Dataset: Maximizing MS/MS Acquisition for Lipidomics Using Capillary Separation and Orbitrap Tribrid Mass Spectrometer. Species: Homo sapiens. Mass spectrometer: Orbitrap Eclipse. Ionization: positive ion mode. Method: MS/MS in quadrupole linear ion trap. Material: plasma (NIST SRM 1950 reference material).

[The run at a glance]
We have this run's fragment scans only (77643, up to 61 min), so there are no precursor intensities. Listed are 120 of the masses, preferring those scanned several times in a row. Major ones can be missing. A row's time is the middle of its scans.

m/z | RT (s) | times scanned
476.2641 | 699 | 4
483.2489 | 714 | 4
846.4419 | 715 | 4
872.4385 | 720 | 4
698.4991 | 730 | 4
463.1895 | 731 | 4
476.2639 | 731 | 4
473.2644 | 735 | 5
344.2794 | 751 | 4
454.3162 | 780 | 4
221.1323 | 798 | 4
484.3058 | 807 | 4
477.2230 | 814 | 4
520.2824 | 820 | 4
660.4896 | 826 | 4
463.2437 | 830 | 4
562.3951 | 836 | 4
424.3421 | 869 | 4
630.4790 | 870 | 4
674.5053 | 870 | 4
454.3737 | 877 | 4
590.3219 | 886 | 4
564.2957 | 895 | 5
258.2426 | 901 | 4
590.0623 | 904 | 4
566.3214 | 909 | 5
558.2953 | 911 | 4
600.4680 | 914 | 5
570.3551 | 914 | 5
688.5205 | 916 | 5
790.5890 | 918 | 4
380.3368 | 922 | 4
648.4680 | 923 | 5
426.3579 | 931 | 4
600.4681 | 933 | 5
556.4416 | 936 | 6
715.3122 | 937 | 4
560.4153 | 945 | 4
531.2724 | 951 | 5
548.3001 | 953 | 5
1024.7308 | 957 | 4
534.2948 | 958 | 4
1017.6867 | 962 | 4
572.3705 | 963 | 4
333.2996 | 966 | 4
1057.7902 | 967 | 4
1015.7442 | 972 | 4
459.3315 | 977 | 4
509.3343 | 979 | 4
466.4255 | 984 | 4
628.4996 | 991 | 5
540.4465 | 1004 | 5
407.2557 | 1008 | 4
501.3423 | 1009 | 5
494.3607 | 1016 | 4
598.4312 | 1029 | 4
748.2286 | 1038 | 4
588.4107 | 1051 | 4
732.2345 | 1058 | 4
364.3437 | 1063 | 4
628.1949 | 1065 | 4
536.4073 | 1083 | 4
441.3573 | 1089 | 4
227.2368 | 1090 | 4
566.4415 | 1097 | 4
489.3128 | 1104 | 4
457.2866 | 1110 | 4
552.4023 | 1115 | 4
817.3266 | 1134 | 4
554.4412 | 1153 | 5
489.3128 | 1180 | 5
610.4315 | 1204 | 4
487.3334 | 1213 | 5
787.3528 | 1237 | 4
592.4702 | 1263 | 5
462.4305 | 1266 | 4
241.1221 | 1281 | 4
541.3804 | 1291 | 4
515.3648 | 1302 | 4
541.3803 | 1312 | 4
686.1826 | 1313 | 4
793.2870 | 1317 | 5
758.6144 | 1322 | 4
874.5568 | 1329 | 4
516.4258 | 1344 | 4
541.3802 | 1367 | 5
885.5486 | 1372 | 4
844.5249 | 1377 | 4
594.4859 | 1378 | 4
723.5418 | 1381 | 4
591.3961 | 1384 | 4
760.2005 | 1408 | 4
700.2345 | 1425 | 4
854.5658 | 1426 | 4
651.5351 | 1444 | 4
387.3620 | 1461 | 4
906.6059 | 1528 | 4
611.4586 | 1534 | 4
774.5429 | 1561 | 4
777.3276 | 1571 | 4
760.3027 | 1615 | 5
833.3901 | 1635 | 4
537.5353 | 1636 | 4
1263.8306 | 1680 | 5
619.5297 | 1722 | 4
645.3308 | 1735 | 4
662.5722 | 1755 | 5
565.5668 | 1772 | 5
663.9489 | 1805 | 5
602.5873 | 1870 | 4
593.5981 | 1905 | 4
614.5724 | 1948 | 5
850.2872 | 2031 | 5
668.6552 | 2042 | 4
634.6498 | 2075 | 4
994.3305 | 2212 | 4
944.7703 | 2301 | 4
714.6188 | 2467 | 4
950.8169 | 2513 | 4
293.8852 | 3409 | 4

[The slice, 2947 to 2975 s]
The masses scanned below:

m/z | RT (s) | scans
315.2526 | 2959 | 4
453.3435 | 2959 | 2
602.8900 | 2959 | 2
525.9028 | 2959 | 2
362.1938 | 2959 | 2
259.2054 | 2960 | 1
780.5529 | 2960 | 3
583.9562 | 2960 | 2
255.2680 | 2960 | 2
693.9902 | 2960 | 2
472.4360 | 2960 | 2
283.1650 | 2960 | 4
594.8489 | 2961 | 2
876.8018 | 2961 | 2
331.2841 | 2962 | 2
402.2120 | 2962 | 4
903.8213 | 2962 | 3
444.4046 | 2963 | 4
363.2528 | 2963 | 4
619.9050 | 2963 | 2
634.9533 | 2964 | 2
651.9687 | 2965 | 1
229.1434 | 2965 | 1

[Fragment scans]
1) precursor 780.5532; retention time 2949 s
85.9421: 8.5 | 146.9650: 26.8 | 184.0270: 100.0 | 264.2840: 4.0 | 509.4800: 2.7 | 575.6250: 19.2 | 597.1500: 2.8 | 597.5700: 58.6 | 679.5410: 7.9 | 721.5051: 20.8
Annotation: Ion formula probably C44H79NO8P+.

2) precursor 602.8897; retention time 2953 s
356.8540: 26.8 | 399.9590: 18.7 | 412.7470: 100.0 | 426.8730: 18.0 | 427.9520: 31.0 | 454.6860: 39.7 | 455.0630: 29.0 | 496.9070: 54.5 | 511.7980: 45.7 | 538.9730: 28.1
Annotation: Likely inorganic or metal-containing ion.

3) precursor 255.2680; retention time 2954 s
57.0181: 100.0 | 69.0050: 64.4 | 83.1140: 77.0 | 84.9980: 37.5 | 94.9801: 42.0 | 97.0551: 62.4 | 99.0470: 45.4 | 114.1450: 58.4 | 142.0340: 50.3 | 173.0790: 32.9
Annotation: No confident formula. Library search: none.

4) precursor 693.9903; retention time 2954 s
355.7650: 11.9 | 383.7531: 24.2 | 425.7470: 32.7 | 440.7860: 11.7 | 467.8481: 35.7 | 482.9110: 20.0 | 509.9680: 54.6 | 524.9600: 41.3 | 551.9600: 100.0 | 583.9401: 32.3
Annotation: Likely inorganic or metal-containing ion.

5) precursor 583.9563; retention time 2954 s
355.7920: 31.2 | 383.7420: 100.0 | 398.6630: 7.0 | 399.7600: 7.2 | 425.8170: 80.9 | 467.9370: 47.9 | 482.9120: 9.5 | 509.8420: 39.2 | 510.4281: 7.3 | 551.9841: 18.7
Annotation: Likely inorganic or metal-containing ion.

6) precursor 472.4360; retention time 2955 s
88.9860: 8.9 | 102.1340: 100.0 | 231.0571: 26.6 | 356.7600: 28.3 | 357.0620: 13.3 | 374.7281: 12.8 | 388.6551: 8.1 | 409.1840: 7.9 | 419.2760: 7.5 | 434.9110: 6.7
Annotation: Ion formula probably C28H58NO4+. Much of the strong signal is not assigned to this ion.

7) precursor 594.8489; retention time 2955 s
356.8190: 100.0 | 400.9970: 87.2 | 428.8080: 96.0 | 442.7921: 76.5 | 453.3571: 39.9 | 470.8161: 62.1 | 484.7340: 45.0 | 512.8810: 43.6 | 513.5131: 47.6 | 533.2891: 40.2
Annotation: Likely inorganic or metal-containing ion.

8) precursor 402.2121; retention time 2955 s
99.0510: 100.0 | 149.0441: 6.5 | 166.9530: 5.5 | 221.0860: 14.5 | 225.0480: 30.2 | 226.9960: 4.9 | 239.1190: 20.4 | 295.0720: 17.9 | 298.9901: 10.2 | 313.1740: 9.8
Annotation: Likely siloxane background ion. This scan alone may not settle the call.

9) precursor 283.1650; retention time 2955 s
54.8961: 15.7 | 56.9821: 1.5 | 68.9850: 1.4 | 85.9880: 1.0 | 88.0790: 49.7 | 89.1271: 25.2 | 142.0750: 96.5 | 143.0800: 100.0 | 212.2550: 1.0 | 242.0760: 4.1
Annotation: Ion formula probably C14H23N2O4+. This scan alone may not settle the call.

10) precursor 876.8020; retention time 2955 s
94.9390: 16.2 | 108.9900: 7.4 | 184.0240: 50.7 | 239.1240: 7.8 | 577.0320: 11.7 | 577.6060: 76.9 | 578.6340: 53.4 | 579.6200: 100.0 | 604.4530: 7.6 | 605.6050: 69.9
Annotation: Ion formula probably C55H106NO6+.

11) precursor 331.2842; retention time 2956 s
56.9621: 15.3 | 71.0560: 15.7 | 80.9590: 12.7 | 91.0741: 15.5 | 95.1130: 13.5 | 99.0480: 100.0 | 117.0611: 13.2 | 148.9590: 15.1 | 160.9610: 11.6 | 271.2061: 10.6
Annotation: Ion formula probably C19H39O4+. Much of the strong signal is not assigned to this ion.

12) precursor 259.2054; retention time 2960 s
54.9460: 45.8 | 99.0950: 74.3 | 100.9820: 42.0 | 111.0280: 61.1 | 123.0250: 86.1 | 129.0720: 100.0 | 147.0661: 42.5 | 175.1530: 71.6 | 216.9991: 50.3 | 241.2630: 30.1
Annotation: No confident formula. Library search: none.

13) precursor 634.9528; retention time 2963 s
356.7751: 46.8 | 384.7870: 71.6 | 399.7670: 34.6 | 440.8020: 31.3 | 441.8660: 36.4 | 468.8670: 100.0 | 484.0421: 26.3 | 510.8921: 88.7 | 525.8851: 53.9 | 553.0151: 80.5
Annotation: Likely inorganic or metal-containing ion.

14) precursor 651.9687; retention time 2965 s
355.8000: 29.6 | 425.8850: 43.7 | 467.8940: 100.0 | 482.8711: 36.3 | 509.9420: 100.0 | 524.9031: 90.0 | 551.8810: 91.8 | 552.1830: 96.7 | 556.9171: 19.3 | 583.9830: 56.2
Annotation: Likely inorganic or metal-containing ion.

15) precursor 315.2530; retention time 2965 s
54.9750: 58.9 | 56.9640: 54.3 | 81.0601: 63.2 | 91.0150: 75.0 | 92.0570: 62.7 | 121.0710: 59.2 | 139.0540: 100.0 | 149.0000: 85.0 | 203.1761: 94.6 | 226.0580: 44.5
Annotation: Ion formula probably C18H35O4+. Much of the strong signal is not assigned to this ion.

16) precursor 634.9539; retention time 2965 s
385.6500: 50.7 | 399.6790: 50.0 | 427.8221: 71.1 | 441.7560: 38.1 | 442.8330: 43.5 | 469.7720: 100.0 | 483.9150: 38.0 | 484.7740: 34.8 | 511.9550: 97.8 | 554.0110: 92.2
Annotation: Likely inorganic or metal-containing ion.

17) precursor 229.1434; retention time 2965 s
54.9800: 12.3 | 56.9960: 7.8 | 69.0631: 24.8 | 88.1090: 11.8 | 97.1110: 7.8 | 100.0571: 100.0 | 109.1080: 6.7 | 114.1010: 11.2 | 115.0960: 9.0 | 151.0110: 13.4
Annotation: Ion formula probably C12H21O4+. This ion alone may not settle the call. Much of the strong signal is not assigned to this ion.

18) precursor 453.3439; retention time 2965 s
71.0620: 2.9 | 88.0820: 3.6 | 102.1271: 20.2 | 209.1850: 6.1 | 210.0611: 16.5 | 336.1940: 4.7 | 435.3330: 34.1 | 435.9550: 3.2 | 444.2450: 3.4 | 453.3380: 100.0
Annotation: Precursor loses H2O to 435.3330. No confident formula. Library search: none.

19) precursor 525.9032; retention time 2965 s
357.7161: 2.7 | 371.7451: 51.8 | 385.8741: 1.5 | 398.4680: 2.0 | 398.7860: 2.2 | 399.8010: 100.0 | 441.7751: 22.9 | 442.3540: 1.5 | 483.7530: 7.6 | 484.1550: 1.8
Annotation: Likely inorganic or metal-containing ion.

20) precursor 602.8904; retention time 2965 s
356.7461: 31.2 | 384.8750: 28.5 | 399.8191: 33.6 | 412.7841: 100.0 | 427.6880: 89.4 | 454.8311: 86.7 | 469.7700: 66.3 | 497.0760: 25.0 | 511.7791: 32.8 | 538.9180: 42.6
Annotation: Likely inorganic or metal-containing ion.

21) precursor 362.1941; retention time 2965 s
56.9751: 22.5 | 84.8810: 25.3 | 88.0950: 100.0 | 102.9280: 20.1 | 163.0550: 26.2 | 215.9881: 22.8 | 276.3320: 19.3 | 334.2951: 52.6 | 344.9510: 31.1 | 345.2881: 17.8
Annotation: Ion formula probably C18H29NNaO5+. This ion alone may not settle the call.

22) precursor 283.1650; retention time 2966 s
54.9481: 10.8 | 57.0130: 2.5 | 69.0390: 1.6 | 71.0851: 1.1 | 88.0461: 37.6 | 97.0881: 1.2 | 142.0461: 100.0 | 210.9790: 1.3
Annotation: Ion formula probably C14H23N2O4+. This scan alone may not settle the call. Much of the strong signal is not assigned to this ion.

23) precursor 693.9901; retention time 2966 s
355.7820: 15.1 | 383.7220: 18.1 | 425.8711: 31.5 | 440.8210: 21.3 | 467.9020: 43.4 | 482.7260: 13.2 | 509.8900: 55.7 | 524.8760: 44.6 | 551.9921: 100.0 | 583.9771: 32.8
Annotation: Likely inorganic or metal-containing ion.

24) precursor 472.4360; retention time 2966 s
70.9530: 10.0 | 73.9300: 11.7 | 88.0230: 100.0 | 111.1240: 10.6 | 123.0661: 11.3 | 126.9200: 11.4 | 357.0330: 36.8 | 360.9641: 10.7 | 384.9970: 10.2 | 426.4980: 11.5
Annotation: Ion formula probably C28H58NO4+. This scan alone may not settle the call. Much of the strong signal is not assigned to this ion.

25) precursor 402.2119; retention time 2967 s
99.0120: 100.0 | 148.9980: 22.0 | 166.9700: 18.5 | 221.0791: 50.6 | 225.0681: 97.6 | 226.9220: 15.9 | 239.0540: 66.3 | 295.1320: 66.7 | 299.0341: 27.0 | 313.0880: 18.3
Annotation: Likely siloxane background ion. This scan alone may not settle the call.

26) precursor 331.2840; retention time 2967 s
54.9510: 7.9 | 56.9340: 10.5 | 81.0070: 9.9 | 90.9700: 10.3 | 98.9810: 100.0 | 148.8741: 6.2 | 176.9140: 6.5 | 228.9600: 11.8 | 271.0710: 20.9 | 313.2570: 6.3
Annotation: No confident formula. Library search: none.

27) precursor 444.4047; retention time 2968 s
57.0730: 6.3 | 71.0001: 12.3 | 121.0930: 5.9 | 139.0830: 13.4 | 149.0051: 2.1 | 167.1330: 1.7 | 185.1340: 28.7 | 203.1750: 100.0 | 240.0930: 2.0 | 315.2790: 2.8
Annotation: Ion formula probably C26H54NO4+. Much of the strong signal is not assigned to this ion.

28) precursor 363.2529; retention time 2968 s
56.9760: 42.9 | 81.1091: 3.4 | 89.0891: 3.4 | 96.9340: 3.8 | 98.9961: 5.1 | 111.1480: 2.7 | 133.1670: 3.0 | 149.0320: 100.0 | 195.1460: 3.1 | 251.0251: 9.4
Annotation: Composition C22H35O4+; not identified further. This scan alone may not settle the call. Much of the strong signal is not assigned to this ion.

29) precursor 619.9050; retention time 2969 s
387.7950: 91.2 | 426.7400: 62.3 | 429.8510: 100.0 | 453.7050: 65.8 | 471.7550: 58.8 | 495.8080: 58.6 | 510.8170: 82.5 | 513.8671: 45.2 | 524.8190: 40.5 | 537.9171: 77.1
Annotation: Likely inorganic or metal-containing ion.

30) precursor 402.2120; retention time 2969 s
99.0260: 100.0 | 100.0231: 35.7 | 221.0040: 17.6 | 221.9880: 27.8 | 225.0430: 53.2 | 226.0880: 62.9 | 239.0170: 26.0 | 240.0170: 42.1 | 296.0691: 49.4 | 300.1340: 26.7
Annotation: Ion formula probably C19H32NO8+. Much of the strong signal is not assigned to this ion.

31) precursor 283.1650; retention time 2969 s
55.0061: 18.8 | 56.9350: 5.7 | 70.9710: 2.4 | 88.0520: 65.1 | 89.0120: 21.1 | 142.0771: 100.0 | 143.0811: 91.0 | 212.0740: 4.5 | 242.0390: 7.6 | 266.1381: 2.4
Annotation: Ion formula probably C14H23N2O4+. This scan alone may not settle the call.
Chance of each structure for C7H11NO2 [2M+H]+: 1-morpholin-4-ylprop-2-en-1-one, C=CC(=O)N1CCOCC1: 0.24 | none of these: 0.76

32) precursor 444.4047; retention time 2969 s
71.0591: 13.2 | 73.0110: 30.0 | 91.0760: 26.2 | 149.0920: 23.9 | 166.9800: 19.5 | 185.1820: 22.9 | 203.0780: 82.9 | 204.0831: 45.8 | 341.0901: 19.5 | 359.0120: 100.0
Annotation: Ion formula probably C26H54NO4+. Much of the strong signal is not assigned to this ion.

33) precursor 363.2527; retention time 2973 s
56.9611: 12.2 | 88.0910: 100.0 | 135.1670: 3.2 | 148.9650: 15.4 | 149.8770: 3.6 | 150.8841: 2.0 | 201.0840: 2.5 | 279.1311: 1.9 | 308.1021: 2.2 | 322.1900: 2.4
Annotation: Ion formula probably C22H35O4+. Much of the strong signal is not assigned to this ion.

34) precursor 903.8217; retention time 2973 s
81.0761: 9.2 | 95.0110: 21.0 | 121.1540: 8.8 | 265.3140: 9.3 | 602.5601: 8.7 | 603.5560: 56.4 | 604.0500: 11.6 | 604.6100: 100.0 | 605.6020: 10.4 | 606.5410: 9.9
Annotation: Ion formula probably C57H108NO6+. The selected precursor is its M+1 isotope peak.

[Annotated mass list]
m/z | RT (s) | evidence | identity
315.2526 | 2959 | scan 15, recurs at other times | tentatively C18H35O4+ (the spectrum may be mixed) (perhaps background, or a peak's tail)
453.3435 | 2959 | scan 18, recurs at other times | not assigned (perhaps background, or a peak's tail)
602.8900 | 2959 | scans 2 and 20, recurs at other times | probably an inorganic or metal-containing ion (perhaps background, or a peak's tail)
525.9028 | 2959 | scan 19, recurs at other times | probably an inorganic or metal-containing ion (perhaps background, or a peak's tail)
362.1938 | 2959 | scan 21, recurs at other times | tentatively C18H29NNaO5+ (perhaps background, or a peak's tail)
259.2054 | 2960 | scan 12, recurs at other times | not assigned (perhaps background, or a peak's tail)
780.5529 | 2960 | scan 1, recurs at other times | tentatively C44H79NO8P+ (perhaps background, or a peak's tail)
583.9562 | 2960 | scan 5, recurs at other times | probably an inorganic or metal-containing ion (perhaps background, or a peak's tail)
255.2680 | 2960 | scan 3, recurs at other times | not assigned (perhaps background, or a peak's tail)
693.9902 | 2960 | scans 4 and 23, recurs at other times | probably an inorganic or metal-containing ion (perhaps background, or a peak's tail)
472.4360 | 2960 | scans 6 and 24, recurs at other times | tentatively C28H58NO4+ (the spectrum may be mixed) (perhaps background, or a peak's tail)
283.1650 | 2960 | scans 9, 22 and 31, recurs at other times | tentatively C14H23N2O4+ (perhaps background, or a peak's tail)
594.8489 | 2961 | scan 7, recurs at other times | probably an inorganic or metal-containing ion (perhaps background, or a peak's tail)
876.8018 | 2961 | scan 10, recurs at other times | tentatively C55H106NO6+ (perhaps background, or a peak's tail)
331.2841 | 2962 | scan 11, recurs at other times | tentatively C19H39O4+ (the spectrum may be mixed) (perhaps background, or a peak's tail)
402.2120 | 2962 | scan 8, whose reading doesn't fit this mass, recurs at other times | not assigned (perhaps background, or a peak's tail)
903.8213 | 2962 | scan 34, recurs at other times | perhaps an isotope peak of C57H108NO6+ (perhaps background, or a peak's tail)
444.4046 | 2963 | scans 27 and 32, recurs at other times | tentatively C26H54NO4+ (the spectrum may be mixed) (perhaps background, or a peak's tail)
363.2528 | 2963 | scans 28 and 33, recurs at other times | probably C22H35O4+ (the spectrum may be mixed) (perhaps background, or a peak's tail)
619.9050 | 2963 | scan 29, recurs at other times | probably an inorganic or metal-containing ion (perhaps background, or a peak's tail)
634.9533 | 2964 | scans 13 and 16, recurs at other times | probably an inorganic or metal-containing ion (perhaps background, or a peak's tail)
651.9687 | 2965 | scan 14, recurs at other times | probably an inorganic or metal-containing ion (perhaps background, or a peak's tail)
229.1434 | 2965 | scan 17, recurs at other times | tentatively C12H21O4+ (the spectrum may be mixed) (perhaps background, or a peak's tail)